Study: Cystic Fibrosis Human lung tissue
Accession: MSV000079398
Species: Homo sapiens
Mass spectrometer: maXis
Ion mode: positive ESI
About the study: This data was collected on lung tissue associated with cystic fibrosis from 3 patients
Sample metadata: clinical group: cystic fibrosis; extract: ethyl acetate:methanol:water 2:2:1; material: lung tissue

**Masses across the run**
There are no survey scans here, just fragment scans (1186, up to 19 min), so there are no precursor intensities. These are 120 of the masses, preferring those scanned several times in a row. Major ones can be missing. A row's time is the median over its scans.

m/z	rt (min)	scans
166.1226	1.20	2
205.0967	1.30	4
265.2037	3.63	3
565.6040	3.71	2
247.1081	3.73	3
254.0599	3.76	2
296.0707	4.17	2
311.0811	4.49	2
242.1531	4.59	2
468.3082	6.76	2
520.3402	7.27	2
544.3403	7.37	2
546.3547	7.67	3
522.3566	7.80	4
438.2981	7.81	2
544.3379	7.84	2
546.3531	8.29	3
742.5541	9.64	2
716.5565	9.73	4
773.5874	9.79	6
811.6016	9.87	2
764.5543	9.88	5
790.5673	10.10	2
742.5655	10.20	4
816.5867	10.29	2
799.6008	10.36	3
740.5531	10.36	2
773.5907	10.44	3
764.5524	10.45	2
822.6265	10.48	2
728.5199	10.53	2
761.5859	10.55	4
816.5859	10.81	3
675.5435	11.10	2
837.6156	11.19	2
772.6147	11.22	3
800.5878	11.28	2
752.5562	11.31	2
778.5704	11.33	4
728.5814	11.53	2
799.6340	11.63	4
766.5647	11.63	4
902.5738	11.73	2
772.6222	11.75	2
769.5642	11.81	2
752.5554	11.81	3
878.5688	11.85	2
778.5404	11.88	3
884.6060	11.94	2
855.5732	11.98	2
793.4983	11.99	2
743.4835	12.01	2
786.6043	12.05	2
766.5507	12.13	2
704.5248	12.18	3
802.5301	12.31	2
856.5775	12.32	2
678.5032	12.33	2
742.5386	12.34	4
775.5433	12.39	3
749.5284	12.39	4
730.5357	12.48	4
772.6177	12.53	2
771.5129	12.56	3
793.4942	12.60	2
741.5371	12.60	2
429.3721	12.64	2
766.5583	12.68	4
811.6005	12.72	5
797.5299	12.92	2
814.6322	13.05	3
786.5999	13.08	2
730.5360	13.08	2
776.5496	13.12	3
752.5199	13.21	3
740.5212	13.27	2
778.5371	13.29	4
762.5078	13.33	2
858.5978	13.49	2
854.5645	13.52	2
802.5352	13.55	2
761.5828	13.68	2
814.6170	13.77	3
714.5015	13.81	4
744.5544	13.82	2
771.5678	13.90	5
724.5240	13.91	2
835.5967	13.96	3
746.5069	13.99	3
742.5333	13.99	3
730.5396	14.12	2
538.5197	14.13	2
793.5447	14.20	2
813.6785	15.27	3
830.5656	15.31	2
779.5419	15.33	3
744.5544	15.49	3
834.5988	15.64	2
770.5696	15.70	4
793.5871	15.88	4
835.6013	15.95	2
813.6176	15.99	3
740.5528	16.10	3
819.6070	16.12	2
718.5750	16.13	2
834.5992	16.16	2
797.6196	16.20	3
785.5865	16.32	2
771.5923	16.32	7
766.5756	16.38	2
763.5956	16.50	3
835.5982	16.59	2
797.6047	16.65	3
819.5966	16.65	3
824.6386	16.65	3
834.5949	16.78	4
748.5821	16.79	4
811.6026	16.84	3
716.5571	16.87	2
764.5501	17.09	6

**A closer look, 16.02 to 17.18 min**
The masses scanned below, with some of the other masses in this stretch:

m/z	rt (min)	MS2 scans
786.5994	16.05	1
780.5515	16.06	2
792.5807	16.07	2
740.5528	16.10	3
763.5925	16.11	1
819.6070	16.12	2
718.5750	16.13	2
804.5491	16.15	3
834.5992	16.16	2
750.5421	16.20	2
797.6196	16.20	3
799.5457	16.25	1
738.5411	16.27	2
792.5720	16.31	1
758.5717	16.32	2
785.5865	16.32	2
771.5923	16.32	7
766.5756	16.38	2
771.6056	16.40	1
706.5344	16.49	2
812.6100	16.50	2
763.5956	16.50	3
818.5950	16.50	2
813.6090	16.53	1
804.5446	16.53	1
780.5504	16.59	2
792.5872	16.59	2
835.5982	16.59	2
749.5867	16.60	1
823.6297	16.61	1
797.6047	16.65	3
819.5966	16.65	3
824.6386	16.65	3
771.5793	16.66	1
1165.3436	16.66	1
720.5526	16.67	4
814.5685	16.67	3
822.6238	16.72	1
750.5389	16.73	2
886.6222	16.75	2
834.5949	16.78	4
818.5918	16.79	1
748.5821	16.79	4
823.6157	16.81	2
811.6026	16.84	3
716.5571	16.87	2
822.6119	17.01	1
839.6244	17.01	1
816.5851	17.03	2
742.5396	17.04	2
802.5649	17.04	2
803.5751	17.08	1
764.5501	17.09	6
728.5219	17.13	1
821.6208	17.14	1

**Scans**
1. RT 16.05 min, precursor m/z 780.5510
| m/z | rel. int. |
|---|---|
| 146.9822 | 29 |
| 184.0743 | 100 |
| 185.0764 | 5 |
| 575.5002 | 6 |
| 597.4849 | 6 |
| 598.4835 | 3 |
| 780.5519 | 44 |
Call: Best ion formula, uncertain: C42H80NNaO8P+. (p = 0.62) Class: Glycerophospholipids.

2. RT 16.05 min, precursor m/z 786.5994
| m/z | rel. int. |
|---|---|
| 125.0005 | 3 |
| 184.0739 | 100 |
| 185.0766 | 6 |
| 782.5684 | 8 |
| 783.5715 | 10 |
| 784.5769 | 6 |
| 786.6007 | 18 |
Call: Level 3: PC 36:2 | C44H84NO8P | [M+H]+.

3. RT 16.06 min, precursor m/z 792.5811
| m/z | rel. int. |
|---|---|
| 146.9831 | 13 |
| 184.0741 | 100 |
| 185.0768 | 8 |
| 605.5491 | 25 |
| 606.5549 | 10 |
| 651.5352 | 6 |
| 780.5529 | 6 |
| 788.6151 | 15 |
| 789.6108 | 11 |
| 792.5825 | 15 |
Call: Ion C42H83NO10P+, likely [M+H]+ of C42H82NO10P; structure open. (p = 0.74). Class: Glycerophospholipids. A better scan would help confirm this.
Peak assignments:
  792.5825 C42H83NO10P+ precursor
  605.5491 C39H73O4+

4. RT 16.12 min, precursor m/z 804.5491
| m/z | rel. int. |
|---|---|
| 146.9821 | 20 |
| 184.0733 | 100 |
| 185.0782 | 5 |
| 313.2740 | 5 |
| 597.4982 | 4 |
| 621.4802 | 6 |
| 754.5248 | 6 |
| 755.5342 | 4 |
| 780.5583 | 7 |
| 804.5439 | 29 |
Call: [M+H]+ of PC 38:7, C46H78NO8P. (p = 0.90).
Peak assignments:
  313.2740 C19H37O3+

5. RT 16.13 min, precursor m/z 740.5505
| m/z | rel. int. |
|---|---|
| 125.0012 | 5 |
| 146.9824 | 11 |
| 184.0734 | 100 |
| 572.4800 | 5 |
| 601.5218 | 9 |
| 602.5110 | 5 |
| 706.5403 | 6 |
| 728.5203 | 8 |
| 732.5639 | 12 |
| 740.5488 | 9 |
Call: Ion formula C40H80NNaO7P+; adduct and structure open. (p = 0.94) Class: Glycerophospholipids. This ion alone may not settle the call.

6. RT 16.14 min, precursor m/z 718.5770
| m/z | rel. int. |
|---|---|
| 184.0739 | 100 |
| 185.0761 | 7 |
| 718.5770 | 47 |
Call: Lipid: PC O-32:1 (C40H80NO7P, [M+H]+).

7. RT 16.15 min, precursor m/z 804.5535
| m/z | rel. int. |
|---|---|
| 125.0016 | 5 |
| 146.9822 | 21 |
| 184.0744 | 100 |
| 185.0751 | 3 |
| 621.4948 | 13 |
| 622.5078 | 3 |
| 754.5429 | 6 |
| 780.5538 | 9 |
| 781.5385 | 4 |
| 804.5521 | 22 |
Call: [M+H]+ of PC 38:7, C46H78NO8P. (p = 0.91).
Peak assignments:
  804.5521 C46H79NO8P+ precursor
  754.5429 C42H77NO8P+ loss of C4H2

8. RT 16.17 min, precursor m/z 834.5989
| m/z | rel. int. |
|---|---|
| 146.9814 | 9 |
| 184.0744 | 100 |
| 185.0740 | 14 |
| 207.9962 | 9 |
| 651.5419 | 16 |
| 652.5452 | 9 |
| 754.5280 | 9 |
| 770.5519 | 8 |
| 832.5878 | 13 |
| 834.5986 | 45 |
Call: Probably PC 40:6, C48H84NO8P, as [M+H]+. (p = 0.89)

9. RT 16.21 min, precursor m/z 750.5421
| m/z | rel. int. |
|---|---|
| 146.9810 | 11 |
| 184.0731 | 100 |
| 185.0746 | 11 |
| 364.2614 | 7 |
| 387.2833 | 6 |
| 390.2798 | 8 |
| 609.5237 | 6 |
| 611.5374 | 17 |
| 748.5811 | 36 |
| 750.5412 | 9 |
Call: Best ion formula, uncertain: C40H81NO7PS+. (p = 0.62) Class: Glycerophospholipids.

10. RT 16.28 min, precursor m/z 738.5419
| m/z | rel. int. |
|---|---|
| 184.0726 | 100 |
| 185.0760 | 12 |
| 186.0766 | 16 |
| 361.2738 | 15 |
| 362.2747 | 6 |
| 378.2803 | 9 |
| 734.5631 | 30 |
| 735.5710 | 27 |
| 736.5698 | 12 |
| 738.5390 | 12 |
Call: Best ion formula, uncertain: C42H77NO7P+. (p = 0.69). Class: Glycerophospholipids.
Peak assignments:
  738.5390 C42H77NO7P+ precursor
  361.2738 C23H37O3+

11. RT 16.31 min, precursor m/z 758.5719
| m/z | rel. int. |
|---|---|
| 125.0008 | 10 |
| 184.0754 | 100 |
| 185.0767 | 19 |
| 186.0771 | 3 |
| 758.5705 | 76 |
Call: Lipid: PC 34:2 (C42H80NO8P, [M+H]+).

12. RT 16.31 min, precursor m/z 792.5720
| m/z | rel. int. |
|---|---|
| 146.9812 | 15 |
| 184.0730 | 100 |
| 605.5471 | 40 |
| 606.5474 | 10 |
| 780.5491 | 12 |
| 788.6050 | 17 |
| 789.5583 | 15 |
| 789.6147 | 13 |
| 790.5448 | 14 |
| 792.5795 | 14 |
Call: Tentatively the lipid PC 34:1;O2 (C42H82NO10P, [M+H]+). A better scan would help confirm this. (p = 0.68).
Peak assignments:
  792.5795 C42H83NO10P+ precursor
  606.5474 C38H72NO4+

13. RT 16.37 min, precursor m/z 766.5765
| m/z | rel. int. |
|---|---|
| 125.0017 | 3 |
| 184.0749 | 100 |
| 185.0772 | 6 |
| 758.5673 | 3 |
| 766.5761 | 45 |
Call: Ion formula C44H81NO7P+; adduct and structure open. (p = 1.00) Class: Glycerophospholipids.

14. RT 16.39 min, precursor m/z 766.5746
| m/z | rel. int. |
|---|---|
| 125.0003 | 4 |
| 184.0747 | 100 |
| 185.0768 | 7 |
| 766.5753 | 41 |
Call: Ion formula C44H81NO7P+; adduct and structure open. (p = 1.00) Class: Glycerophospholipids.

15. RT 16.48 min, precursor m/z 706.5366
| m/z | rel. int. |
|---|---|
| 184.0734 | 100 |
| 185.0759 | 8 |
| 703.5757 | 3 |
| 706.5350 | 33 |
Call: Fragments are those of a phosphatidylcholine. Mass fits PC 30:0, C38H76NO8P, as [M+H]+.

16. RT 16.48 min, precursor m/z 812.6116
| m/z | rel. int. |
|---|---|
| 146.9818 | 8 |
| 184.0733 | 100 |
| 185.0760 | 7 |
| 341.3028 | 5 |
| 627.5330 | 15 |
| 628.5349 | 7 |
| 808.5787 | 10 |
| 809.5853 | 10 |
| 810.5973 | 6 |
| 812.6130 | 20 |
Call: Ion C46H87NO8P+, likely [M+H]+ of C46H86NO8P; structure open. (p = 0.95). Class: Glycerophospholipids.
Peak assignments:
  812.6130 C46H87NO8P+ precursor
  627.5330 C41H71O4+
  341.3028 C21H41O3+

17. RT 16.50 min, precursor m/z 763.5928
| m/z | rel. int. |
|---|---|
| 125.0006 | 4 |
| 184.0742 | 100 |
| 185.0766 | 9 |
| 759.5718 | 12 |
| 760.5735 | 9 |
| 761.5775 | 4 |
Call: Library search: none. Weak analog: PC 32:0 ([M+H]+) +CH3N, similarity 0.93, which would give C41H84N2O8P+. Formula: undetermined.

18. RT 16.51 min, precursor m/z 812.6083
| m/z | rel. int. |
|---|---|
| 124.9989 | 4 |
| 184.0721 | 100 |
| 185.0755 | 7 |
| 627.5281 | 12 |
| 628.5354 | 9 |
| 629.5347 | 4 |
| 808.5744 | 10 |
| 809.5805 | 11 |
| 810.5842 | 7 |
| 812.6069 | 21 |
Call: Ion C46H87NO8P+, likely [M+H]+ of C46H86NO8P; structure open. (p = 0.90) Class: Glycerophospholipids. A better scan would help confirm this.

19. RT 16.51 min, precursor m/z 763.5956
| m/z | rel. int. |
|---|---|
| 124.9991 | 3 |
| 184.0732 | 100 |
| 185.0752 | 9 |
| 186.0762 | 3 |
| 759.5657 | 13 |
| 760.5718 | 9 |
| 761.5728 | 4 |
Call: Best ion formula, uncertain: C41H84N2O8P+. This ion alone may not settle the call. (p = 0.66)

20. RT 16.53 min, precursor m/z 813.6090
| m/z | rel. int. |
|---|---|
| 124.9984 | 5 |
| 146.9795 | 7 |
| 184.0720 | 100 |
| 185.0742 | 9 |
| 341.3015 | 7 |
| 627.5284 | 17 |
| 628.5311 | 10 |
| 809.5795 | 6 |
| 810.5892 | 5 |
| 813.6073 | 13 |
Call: Best ion formula, uncertain: C45H86N2O8P+. A better scan would help confirm this. (p = 0.68).
Peak assignments:
  813.6073 C45H86N2O8P+ precursor
  628.5311 C40H70NO4+

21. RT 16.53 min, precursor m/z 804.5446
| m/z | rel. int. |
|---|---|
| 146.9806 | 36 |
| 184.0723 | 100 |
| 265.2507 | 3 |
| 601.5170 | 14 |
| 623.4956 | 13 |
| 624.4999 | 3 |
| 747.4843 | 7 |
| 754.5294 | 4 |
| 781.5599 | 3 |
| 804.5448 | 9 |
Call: Probably PC 38:7, C46H78NO8P, as [M+H]+. (p = 0.86)

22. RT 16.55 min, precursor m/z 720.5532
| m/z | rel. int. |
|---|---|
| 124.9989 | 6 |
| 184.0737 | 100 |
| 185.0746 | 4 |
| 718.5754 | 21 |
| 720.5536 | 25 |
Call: PC 31:0, C39H78NO8P, [M+H]+; phosphatidylcholine by its class-specific fragments.

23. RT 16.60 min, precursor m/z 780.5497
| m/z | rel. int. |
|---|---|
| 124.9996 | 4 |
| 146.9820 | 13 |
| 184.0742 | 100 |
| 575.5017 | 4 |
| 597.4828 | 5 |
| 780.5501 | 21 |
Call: Best ion formula, uncertain: C42H80NNaO8P+. (p = 0.62) Class: Glycerophospholipids.

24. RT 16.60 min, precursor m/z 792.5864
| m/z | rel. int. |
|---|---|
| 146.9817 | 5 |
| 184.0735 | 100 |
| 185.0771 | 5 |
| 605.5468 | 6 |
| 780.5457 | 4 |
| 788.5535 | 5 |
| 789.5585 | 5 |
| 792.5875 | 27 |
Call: Probably PC O-38:6, C46H82NO7P, as [M+H]+. (p = 0.82)

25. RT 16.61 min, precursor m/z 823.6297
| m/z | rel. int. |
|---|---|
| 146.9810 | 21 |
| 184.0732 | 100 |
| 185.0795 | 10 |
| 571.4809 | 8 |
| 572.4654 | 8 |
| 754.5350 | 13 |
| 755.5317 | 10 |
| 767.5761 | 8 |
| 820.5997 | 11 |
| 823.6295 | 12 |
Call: Tentatively the lipid SM 42:5;O3 (C47H87N2O7P, [M+H]+). (p = 0.67).
Peak assignments:
  823.6295 C47H88N2O7P+ precursor
  767.5761 C43H80N2O7P+ loss of C4H8

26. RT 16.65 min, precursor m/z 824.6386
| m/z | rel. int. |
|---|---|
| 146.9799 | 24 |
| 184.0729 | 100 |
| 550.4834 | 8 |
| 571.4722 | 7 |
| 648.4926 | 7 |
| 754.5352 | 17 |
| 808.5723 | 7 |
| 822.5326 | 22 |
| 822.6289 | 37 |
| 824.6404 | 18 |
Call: Tentatively the lipid SM 42:5;O3 (C47H87N2O7P, [M+H]+). The selected precursor is its M+1 isotope peak. (p = 0.67)

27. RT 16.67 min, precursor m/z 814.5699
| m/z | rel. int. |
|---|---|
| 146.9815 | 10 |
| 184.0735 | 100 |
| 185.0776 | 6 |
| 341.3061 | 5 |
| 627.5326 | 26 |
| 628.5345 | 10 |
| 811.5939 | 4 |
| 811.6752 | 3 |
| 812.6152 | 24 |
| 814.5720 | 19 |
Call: Comes out with scan 24, and the two masses fit one molecule, C46H82NO7P, as [M+H]+ there and [M+Na]+ here. So this ion is probably C46H82NNaO7P+.
Peak assignments:
  814.5720 C46H82NNaO7P+ precursor
  341.3061 C21H41O3+

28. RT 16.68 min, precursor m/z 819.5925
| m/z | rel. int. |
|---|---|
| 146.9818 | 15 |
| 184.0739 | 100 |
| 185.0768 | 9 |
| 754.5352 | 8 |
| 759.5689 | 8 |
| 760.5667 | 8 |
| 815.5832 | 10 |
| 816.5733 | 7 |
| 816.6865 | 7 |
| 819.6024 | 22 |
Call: Probably PC 36:2;O2, C44H84NO10P, as [M+H]+. The selected precursor is its M+1 isotope peak. (p = 0.80)

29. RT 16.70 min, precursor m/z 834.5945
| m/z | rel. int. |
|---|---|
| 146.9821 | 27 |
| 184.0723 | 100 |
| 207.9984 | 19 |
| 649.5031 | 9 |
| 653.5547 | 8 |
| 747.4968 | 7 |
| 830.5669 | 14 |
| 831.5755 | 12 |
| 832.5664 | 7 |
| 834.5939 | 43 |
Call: Ion C48H85NO8P+, likely [M+H]+ of C48H84NO8P; structure open. (p = 0.96). Class: Glycerophospholipids.
Peak assignments:
  834.5939 C48H85NO8P+ precursor
  747.4968 C43H72O8P+ loss of C5H13N

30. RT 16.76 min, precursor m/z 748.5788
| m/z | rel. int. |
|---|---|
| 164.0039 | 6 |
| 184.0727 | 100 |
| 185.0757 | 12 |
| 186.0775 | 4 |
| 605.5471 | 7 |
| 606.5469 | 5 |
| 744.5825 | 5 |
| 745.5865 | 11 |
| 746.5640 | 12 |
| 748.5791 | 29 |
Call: Ion C41H83NO8P+, likely [M+H]+ of C41H82NO8P; structure open. (p = 0.98). Class: Glycerophospholipids.
Peak assignments:
  748.5791 C41H83NO8P+ precursor
  606.5469 C38H72NO4+

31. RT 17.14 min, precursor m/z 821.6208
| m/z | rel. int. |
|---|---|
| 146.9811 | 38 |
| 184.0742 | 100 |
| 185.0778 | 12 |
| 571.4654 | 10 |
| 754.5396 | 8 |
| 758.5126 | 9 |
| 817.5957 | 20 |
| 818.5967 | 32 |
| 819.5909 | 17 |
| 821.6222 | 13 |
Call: Best ion formula, uncertain: C47H86N2O7P+. This ion alone may not settle the call.

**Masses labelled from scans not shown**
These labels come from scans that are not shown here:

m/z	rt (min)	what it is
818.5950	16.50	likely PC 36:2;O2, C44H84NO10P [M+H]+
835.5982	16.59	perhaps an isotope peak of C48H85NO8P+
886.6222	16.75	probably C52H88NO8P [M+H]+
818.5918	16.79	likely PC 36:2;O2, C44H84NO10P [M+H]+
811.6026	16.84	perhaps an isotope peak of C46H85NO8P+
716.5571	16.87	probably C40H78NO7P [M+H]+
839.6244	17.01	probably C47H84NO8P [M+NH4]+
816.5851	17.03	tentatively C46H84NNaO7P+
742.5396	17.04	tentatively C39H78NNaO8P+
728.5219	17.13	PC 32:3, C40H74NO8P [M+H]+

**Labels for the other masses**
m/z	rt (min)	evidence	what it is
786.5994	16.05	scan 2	PC 36:2, C44H84NO8P [M+H]+
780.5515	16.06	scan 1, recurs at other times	tentatively C42H80NNaO8P+ (perhaps background, or a peak's tail)
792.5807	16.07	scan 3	probably C42H82NO10P [M+H]+
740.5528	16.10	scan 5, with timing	probably [M+Na]+ of the molecule that gives 718.5750 (PC O-32:1)
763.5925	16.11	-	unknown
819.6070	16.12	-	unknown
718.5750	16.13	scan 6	PC O-32:1, C40H80NO7P [M+H]+
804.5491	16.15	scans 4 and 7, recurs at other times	PC 38:7, C46H78NO8P [M+H]+ (perhaps background, or a peak's tail)
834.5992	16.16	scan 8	likely PC 40:6, C48H84NO8P [M+H]+
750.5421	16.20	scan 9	tentatively C40H81NO7PS+
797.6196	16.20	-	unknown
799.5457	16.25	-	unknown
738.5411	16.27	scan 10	tentatively C42H77NO7P+
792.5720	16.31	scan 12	tentatively PC 34:1;O2, C42H82NO10P [M+H]+
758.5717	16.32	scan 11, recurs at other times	PC 34:2, C42H80NO8P [M+H]+ (perhaps background, or a peak's tail)
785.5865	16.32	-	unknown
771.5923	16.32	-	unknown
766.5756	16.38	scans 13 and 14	C44H81NO7P+
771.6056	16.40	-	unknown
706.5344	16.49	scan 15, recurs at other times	PC 30:0, C38H76NO8P [M+H]+ (perhaps background, or a peak's tail)
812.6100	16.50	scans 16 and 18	probably C46H86NO8P [M+H]+
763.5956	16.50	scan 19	tentatively C41H84N2O8P+
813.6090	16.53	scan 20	tentatively C45H86N2O8P+
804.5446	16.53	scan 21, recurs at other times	likely PC 38:7, C46H78NO8P [M+H]+ (perhaps background, or a peak's tail)
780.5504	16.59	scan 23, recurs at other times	tentatively C42H80NNaO8P+ (perhaps background, or a peak's tail)
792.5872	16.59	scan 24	likely PC O-38:6, C46H82NO7P [M+H]+
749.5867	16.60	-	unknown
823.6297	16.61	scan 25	tentatively SM 42:5;O3, C47H87N2O7P [M+H]+
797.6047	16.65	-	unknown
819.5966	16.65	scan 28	perhaps an isotope peak of C44H85NO10P+
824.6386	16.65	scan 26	perhaps an isotope peak of C47H88N2O7P+
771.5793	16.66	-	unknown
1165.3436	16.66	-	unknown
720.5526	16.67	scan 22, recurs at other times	PC 31:0, C39H78NO8P [M+H]+ (perhaps background, or a peak's tail)
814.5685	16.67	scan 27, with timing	probably [M+Na]+ of the molecule that gives 792.5872 (likely PC O-38:6)
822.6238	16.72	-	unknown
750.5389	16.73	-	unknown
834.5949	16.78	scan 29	probably C48H84NO8P [M+H]+
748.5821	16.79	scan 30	probably C41H82NO8P [M+H]+
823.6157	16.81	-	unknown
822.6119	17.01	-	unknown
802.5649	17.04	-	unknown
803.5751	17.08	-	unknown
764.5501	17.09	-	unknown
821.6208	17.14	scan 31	tentatively C47H86N2O7P+

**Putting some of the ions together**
- At 16.13 min, 2 masses probably come from one molecule, PC O-32:1 (C40H80NO7P): 718.5750 [M+H]+ and 740.5528 [M+Na]+.
- At 16.59 min, 2 masses probably come from one molecule, likely PC O-38:6 (C46H82NO7P): 792.5872 [M+H]+ and 814.5685 [M+Na]+.